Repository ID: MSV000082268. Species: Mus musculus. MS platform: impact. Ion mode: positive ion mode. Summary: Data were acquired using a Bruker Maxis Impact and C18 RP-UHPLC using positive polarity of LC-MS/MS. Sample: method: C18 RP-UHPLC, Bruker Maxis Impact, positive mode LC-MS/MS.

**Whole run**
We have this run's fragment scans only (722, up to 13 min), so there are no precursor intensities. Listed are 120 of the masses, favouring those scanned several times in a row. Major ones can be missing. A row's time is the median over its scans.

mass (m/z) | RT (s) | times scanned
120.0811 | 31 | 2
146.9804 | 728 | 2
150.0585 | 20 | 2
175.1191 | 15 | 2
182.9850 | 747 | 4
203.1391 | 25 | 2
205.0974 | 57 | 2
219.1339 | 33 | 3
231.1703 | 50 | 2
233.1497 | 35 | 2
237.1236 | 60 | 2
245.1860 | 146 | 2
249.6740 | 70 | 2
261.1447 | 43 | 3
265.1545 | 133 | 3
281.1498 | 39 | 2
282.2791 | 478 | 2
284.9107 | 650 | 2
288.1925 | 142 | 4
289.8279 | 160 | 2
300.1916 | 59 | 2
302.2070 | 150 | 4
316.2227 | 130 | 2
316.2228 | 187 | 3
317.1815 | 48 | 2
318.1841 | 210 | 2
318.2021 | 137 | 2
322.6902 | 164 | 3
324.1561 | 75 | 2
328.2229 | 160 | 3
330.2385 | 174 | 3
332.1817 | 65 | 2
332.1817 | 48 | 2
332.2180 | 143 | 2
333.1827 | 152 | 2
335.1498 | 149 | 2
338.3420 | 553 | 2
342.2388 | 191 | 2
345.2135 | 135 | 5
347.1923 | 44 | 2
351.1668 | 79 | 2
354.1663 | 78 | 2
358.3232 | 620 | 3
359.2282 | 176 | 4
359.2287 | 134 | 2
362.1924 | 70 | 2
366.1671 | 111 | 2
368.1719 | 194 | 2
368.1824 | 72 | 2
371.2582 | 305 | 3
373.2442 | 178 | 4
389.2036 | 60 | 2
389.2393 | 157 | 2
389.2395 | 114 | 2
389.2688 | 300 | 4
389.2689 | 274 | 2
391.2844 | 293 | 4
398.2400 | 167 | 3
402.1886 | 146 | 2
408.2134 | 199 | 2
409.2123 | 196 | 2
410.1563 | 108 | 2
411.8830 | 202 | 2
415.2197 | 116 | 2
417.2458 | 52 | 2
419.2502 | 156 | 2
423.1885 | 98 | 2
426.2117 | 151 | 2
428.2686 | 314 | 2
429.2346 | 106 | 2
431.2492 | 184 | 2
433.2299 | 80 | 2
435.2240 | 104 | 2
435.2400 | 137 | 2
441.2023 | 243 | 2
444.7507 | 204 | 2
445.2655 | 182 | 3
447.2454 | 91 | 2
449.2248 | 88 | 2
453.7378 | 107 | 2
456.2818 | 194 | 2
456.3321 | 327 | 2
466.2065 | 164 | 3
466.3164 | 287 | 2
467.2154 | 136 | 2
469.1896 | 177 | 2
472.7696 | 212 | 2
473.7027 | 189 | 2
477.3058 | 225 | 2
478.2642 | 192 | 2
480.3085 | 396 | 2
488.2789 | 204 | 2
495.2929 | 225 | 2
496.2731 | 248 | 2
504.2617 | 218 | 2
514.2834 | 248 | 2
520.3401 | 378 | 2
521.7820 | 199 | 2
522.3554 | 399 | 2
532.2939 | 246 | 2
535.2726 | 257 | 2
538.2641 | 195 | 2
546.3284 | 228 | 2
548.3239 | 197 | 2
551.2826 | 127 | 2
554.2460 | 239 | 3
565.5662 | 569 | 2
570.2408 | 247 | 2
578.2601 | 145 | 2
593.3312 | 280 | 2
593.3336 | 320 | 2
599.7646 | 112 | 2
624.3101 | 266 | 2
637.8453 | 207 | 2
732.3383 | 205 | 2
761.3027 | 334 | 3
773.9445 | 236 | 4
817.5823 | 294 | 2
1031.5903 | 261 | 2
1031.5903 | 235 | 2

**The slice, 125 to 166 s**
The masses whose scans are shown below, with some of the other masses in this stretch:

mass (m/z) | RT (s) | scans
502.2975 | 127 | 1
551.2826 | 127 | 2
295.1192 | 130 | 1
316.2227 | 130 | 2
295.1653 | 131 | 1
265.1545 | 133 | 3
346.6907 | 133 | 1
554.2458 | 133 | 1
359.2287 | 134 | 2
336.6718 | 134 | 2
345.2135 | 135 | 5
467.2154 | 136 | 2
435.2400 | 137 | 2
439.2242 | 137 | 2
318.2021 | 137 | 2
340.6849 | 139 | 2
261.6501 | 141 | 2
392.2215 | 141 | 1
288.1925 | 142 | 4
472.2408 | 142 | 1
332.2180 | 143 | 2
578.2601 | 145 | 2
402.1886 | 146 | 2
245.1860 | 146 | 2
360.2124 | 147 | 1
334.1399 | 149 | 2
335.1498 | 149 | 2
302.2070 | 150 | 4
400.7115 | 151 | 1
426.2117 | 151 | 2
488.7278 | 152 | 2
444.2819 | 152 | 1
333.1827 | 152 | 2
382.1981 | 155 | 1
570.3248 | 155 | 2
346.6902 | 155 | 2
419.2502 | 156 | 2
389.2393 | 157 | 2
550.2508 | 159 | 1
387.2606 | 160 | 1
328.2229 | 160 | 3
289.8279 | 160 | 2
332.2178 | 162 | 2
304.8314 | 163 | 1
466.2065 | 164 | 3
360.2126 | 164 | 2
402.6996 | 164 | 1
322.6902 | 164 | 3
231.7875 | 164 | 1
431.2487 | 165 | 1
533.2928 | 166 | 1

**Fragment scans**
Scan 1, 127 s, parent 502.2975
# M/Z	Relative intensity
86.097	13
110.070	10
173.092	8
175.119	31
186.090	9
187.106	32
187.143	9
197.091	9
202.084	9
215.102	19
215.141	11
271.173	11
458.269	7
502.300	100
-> Likely formula C21H39N7O7 ([M+H]+, ion C21H40N7O7+). This scan alone may not settle the call. Estimated probability 0.75.
Fragment ions:
86.097 = C5H12N+
110.070 = C5H8N3+
173.092 = C7H13N2O3+
175.119 = C6H15N4O2+
186.090 = C10H10N4+•
197.091 = C7H11N5O2+•
202.084 = C8H8N7+
215.102 = C9H15N2O4+
215.141 = C13H17N3+•
271.173 = C7H23N6O5+
502.300 = C21H40N7O7+ (precursor)

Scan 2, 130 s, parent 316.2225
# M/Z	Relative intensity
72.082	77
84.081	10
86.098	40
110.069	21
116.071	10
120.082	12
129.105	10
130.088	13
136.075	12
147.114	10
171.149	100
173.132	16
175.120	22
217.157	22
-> Likely formula C15H29N3O4 ([M+H]+, ion C15H30N3O4+). This scan alone may not settle the call. Estimated probability 0.91.
Fragment ions:
84.081 = C5H10N+
116.071 = C5H10NO2+
147.114 = C6H15N2O2+
171.149 = C9H19N2O+
173.132 = C13H17+
217.157 = C13H19N3+•

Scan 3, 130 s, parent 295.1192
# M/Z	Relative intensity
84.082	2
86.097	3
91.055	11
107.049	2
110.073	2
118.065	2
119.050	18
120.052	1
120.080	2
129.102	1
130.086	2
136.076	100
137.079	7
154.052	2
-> Ranked ion formulas (unconfirmed): C16H15N4O2+, score 0.68. If right, neutral C16H14N4O2, [M+H]+. Assuming C16H15N4O2+: assigned product ions: 119.050 C8H7O+, 91.055 C7H7+.

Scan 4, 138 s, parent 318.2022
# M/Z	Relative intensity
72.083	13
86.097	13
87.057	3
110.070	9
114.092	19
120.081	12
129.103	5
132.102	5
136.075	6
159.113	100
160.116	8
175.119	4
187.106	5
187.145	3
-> Likely formula C14H27N3O5 ([M+H]+, ion C14H28N3O5+). Estimated probability 0.93. Likely class: Carboxylic acids and derivatives. This scan alone may not settle the call.
Ranked candidates for C14H27N3O5 [M+H]+:
Ser-Val-Leu, CC(C)CC(NC(=O)C(NC(=O)C(N)CO)C(C)C)C(=O)O, p=7%
Ser-Val-Ile, CCC(C)C(NC(=O)C(NC(=O)C(N)CO)C(C)C)C(=O)O, p=5%
something else, p=88%
Fragment ions:
86.097 = C5H12N+
110.070 = C5H8N3+
114.092 = C6H12NO+
132.102 = C6H14NO2+
159.113 = C7H15N2O2+

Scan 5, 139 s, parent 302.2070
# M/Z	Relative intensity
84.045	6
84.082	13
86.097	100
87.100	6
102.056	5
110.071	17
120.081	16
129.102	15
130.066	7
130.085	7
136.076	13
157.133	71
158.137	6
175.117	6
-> Likely formula C14H27N3O4 ([M+H]+, ion C14H28N3O4+). This scan alone may not settle the call. Estimated probability 0.85.
Ranked candidates for C14H27N3O4 [M+H]+:
Ala-Ile-Val, CCC(C)C(NC(=O)C(C)N)C(=O)NC(C(=O)O)C(C)C, p=9%
Ala-Leu-Val, CC(C)CC(NC(=O)C(C)N)C(=O)NC(C(=O)O)C(C)C, p=4%
something else, p=87%
Fragment ions:
84.045 = C4H6NO+
86.097 = C5H12N+
102.056 = C4H8NO2+
110.071 = C5H8N3+
130.066 = C9H8N+
157.133 = C8H17N2O+

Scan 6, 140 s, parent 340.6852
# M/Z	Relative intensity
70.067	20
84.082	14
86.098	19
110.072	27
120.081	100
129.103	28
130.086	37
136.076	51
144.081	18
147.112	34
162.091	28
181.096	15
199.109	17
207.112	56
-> Small ions: 130.086 C6H12NO2+, 110.072 C5H8N3+. Possible markers: 110.072 (histidine immonium).

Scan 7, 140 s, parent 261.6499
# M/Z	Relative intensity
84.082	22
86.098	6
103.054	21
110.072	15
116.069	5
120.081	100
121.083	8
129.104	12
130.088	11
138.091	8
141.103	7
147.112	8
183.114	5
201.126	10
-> Not annotated.

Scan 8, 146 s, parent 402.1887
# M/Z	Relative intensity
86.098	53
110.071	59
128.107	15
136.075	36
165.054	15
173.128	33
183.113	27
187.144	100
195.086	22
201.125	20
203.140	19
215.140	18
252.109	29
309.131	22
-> Small ions: 110.071 C5H8N3+. Possible markers: 110.071 (histidine immonium).

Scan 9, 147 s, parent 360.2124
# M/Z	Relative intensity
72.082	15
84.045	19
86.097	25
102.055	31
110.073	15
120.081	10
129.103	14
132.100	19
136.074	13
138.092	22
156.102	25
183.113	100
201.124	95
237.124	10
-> [M+H]+ of C16H29N3O6; a weak lead is Glu-Val-Leu, CC(C)CC(NC(=O)C(NC(=O)C(N)CCC(=O)O)C(C)C)C(=O)O or something close to it. Estimated probability 0.51.
Ranked candidates for C16H29N3O6 [M+H]+:
Glu-Val-Leu, CC(C)CC(NC(=O)C(NC(=O)C(N)CCC(=O)O)C(C)C)C(=O)O, p=32%
Glu-Val-Ile, CCC(C)C(NC(=O)C(NC(=O)C(N)CCC(=O)O)C(C)C)C(=O)O, p=11%
something else, p=57%
Fragment ions:
84.045 = C4H6NO+
86.097 = C5H12N+
102.055 = C4H8NO2+
138.092 = C8H12NO+
156.102 = C8H14NO2+
183.113 = C9H15N2O2+
201.124 = C9H17N2O3+

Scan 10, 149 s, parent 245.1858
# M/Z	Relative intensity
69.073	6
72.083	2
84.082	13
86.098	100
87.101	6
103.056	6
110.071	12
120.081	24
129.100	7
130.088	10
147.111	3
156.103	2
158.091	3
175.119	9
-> Composition C12H25N2O3+; not identified further. This scan alone may not settle the call.

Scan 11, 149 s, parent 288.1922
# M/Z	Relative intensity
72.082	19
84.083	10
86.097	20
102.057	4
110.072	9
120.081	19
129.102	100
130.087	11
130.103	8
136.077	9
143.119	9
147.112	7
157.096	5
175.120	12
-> Likely formula C13H25N3O4 ([M+H]+, ion C13H26N3O4+). Estimated probability 0.87.
Ranked candidates for C13H25N3O4 [M+H]+:
Gly-Val-Ile, CCC(C)C(NC(=O)C(NC(=O)CN)C(C)C)C(=O)O, p=9%
Gly-Val-Leu, CC(C)CC(NC(=O)C(NC(=O)CN)C(C)C)C(=O)O, p=7%
something else, p=84%
Fragment ions:
86.097 = C5H12N+
110.072 = C5H8N3+
130.087 = C6H12NO2+
143.119 = C7H15N2O+

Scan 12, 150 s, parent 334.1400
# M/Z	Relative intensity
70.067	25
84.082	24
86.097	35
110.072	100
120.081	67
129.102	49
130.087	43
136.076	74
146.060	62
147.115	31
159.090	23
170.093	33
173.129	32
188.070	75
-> [M+H]+ of C16H19N3O5; a weak lead is Golotimod, NC(CCC(=O)NC(Cc1c[nH]c2ccccc12)C(=O)O)C(=O)O or something close to it. Estimated probability 0.70. Likely class: Carboxylic acids and derivatives.
Fragment ions:
86.097 = C5H12N+
110.072 = C5H8N3+
130.087 = C6H12NO2+
146.060 = C9H8NO+
188.070 = C11H10NO2+

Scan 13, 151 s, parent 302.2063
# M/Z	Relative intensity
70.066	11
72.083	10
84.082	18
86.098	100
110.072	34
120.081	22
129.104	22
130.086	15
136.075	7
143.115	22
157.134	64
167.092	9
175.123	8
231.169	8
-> Composition C14H28N3O4+; not identified further. This scan alone may not settle the call.

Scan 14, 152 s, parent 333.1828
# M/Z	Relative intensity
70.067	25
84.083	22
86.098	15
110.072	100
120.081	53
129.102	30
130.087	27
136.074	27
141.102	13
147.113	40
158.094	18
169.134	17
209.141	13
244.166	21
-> Small ions: 169.134 C9H17N2O+, 147.113 C6H15N2O2+, 130.087 C6H12NO2+, 110.072 C5H8N3+. Possible markers: 110.072 (histidine immonium).

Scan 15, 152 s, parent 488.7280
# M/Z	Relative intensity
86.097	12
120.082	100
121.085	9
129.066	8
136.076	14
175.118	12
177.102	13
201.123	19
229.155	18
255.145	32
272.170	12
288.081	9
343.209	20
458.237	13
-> Small ions: 129.066 C5H9N2O2+.

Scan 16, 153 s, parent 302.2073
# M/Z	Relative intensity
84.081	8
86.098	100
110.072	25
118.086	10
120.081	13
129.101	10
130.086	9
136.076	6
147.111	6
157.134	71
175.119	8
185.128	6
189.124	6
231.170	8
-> Likely formula C14H27N3O4 ([M+H]+, ion C14H28N3O4+). Estimated probability 0.96.
Ranked candidates for C14H27N3O4 [M+H]+:
Ala-Ile-Val, CCC(C)C(NC(=O)C(C)N)C(=O)NC(C(=O)O)C(C)C, p=10%
Ala-Leu-Val, CC(C)CC(NC(=O)C(C)N)C(=O)NC(C(=O)O)C(C)C, p=5%
something else, p=85%
Fragment ions:
84.081 = C5H10N+
110.072 = C5H8N3+
118.086 = C5H12NO2+
130.086 = C6H12NO2+
157.134 = C8H17N2O+
185.128 = C9H17N2O2+
189.124 = C8H17N2O3+
231.170 = C11H23N2O3+ loss of C3H5NO

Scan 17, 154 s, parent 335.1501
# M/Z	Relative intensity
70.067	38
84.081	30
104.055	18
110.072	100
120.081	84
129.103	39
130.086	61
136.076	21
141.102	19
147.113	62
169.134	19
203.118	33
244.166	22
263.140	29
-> Ranked ion formulas (unconfirmed): C19H19N4O2+, score 0.62. If right, neutral C19H18N4O2, [M+H]+. Assuming C19H19N4O2+: fragment formulas: 203.118 C12H15N2O+, 141.102 C7H13N2O+, 130.086 C6H12NO2+, 110.072 C5H8N3+, 84.081 C5H10N+.

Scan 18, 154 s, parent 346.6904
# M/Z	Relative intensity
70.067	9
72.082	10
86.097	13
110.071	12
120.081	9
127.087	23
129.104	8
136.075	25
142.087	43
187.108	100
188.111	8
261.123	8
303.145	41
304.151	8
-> Small ions: 142.087 C7H12NO2+, 110.071 C5H8N3+.

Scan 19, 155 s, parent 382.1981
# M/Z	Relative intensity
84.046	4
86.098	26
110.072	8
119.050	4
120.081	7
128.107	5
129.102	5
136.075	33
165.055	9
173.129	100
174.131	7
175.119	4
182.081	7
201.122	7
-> Likely formula C18H27N3O6 ([M+H]+, ion C18H28N3O6+). Estimated probability 0.97. Likely class: Polypeptides.
Fragment ions:
110.072 = C5H8N3+
128.107 = C7H14NO+
165.055 = C9H9O3+
173.129 = C8H17N2O2+
182.081 = C9H12NO3+

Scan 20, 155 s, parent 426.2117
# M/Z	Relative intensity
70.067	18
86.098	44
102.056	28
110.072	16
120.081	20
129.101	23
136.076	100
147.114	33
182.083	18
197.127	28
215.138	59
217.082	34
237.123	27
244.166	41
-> Small ions: 147.114 C6H15N2O2+.

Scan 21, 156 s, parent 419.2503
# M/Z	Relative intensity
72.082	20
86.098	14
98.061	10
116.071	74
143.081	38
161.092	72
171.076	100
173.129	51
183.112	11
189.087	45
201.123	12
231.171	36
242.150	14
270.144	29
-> [M+H]+ of C18H34N4O7; a weak lead is CC(C)CC(NC(=O)C(NC(=O)C(NC(=O)C(N)CO)C(C)O)C(C)C)C(=O)O or something close to it. Estimated probability 0.51. Likely class: Carboxylic acids and derivatives.
Ranked candidates for C18H34N4O7 [M+H]+:
CC(C)CC(NC(=O)C(NC(=O)C(NC(=O)C(N)CO)C(C)O)C(C)C)C(=O)O, p=22%
CCC(C)C(NC(=O)C(NC(=O)C(NC(=O)C(N)CO)C(C)O)C(C)C)C(=O)O (in silico), p=4%
something else, p=74%
Fragment ions:
98.061 = C5H8NO+
116.071 = C5H10NO2+
143.081 = C6H11N2O2+
161.092 = C6H13N2O3+
171.076 = C7H11N2O3+
173.129 = C8H17N2O2+
189.087 = C7H13N2O4+
201.123 = C9H17N2O3+
231.171 = C11H23N2O3+
242.150 = C11H20N3O3+
270.144 = C12H20N3O4+

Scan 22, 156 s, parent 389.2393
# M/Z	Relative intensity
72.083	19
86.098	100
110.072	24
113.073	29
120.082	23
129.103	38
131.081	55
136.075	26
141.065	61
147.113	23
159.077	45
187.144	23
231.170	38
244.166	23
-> Likely formula C17H32N4O6 ([M+H]+, ion C17H33N4O6+). Estimated probability 0.93.
Ranked candidates for C17H32N4O6 [M+H]+:
CC(C)CC(NC(=O)C(NC(=O)CN)C(C)O)C(=O)NC(C(=O)O)C(C)C (in silico), p=11%
CCC(C)C(NC(=O)C(NC(=O)CN)C(C)O)C(=O)NC(C(=O)O)C(C)C (in silico), p=3%
something else, p=86%
Fragment ions:
110.072 = C5H8N3+
131.081 = C5H11N2O2+
141.065 = C6H9N2O2+
147.113 = C6H15N2O2+
159.077 = C6H11N2O3+
187.144 = C9H19N2O2+
231.170 = C11H23N2O3+
244.166 = C11H22N3O3+

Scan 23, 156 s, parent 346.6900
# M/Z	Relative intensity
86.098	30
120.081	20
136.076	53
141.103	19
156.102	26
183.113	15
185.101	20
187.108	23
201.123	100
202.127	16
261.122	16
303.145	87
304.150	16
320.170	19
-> Not annotated.

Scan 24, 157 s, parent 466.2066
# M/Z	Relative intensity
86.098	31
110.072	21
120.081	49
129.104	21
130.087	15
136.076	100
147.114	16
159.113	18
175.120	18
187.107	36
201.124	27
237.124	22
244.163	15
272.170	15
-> Small ions: 159.113 C7H15N2O2+. Ranked ion formulas (unconfirmed): C22H29N5NaO5+, score 0.08.

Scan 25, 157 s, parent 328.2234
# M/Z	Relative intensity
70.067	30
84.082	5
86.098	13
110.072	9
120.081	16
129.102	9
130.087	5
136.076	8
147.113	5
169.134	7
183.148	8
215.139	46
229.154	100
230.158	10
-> [M+H]+ of C16H29N3O4; a weak lead is CCC(C)C(NC(=O)C1CCCN1C(=O)C(N)C(C)C)C(=O)O or something close to it. Estimated probability 0.52.
Ranked candidates for C16H29N3O4 [M+H]+:
CCC(C)C(NC(=O)C1CCCN1C(=O)C(N)C(C)C)C(=O)O, p=32%
Diprotin B, CC(C)CC(NC(=O)C1CCCN1C(=O)C(N)C(C)C)C(=O)O, p=21%
Ile-Pro-Val, CCC(C)C(N)C(=O)N1CCCC1C(=O)NC(C(=O)O)C(C)C, p=4%
something else, p=43%
Fragment ions:
84.082 = C5H10N+
110.072 = C5H8N3+
130.087 = C6H12NO2+
147.113 = C6H15N2O2+
169.134 = C9H17N2O+
215.139 = C10H19N2O3+
229.154 = C11H21N2O3+ loss of C5H9NO

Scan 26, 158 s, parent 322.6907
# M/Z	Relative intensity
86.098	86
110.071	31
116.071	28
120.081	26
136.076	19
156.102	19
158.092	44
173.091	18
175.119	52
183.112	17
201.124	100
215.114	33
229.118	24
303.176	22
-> Small ions: 116.071 C5H10NO2+, 110.071 C5H8N3+. Possible markers: 110.071 (histidine immonium).

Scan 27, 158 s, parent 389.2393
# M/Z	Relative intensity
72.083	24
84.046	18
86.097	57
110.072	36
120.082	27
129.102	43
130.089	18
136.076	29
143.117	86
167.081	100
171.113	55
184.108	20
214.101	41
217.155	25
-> Likely formula C17H32N4O6 ([M+H]+, ion C17H33N4O6+). This scan alone may not settle the call. Estimated probability 0.87.
Ranked candidates for C17H32N4O6 [M+H]+:
CC(C)CC(NC(=O)C(NC(=O)CN)C(C)O)C(=O)NC(C(=O)O)C(C)C (in silico), p=9%
CCC(C)C(NC(=O)C(NC(=O)CN)C(C)O)C(=O)NC(C(=O)O)C(C)C (in silico), p=3%
something else, p=88%
Fragment ions:
86.097 = C5H12N+
110.072 = C5H8N3+
143.117 = C7H15N2O+
167.081 = C8H11N2O2+
171.113 = C8H15N2O2+
184.108 = C8H14N3O2+
217.155 = C10H21N2O3+

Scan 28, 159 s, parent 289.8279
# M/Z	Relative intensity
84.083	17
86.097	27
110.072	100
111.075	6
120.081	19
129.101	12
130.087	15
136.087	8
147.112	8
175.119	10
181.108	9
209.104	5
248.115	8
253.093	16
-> No annotation.

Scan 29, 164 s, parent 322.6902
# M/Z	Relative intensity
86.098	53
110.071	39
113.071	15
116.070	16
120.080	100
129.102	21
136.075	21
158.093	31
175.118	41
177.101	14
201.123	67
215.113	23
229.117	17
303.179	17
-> Small ions: 116.070 C5H10NO2+, 113.071 C5H9N2O+, 110.071 C5H8N3+. Possible markers: 110.071 (histidine immonium).

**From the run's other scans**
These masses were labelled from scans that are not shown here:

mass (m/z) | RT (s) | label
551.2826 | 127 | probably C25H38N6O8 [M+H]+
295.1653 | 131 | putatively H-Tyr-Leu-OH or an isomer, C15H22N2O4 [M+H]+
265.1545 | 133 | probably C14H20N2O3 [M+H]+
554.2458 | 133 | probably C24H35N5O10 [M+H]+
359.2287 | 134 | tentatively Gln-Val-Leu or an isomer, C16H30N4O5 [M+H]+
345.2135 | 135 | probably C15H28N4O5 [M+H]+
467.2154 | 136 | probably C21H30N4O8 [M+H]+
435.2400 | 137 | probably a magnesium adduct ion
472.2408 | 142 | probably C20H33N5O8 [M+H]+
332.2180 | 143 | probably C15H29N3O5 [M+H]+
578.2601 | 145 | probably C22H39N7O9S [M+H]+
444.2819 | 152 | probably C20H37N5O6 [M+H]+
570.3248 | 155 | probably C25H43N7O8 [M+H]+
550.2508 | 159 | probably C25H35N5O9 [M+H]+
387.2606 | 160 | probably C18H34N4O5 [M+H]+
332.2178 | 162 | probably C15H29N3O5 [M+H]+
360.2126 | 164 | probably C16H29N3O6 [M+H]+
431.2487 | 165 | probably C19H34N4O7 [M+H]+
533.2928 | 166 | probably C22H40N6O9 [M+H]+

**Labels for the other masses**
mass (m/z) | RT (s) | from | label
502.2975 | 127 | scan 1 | probably C21H39N7O7 [M+H]+
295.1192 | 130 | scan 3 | unassigned
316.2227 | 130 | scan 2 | probably C15H29N3O4 [M+H]+
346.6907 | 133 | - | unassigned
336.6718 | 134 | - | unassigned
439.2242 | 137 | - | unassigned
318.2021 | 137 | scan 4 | probably C14H27N3O5 [M+H]+
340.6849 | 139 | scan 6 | unassigned
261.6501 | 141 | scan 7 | unassigned
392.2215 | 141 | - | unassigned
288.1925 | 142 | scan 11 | probably C13H25N3O4 [M+H]+
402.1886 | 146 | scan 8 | unassigned
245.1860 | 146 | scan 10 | probably C12H25N2O3+
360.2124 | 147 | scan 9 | tentatively Glu-Val-Leu or an isomer, C16H29N3O6 [M+H]+
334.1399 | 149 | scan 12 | tentatively Golotimod or an isomer, C16H19N3O5 [M+H]+
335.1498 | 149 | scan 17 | unassigned
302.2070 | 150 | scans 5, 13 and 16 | probably C14H27N3O4 [M+H]+
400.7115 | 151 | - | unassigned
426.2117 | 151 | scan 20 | unassigned
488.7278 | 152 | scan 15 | unassigned
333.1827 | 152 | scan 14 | unassigned
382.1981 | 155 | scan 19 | probably C18H27N3O6 [M+H]+
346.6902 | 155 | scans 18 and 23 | unassigned
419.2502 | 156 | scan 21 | tentatively CC(C)CC(NC(=O)C(NC(=O)C(NC(=O)C(N)CO)C(C)O)C(C)C)C(=O)O or an isomer, C18H34N4O7 [M+H]+
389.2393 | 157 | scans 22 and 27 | probably C17H32N4O6 [M+H]+
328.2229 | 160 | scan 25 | tentatively CCC(C)C(NC(=O)C1CCCN1C(=O)C(N)C(C)C)C(=O)O or an isomer, C16H29N3O4 [M+H]+
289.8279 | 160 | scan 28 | unassigned
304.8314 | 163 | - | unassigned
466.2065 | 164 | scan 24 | unassigned
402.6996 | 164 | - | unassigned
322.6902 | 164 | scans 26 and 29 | unassigned
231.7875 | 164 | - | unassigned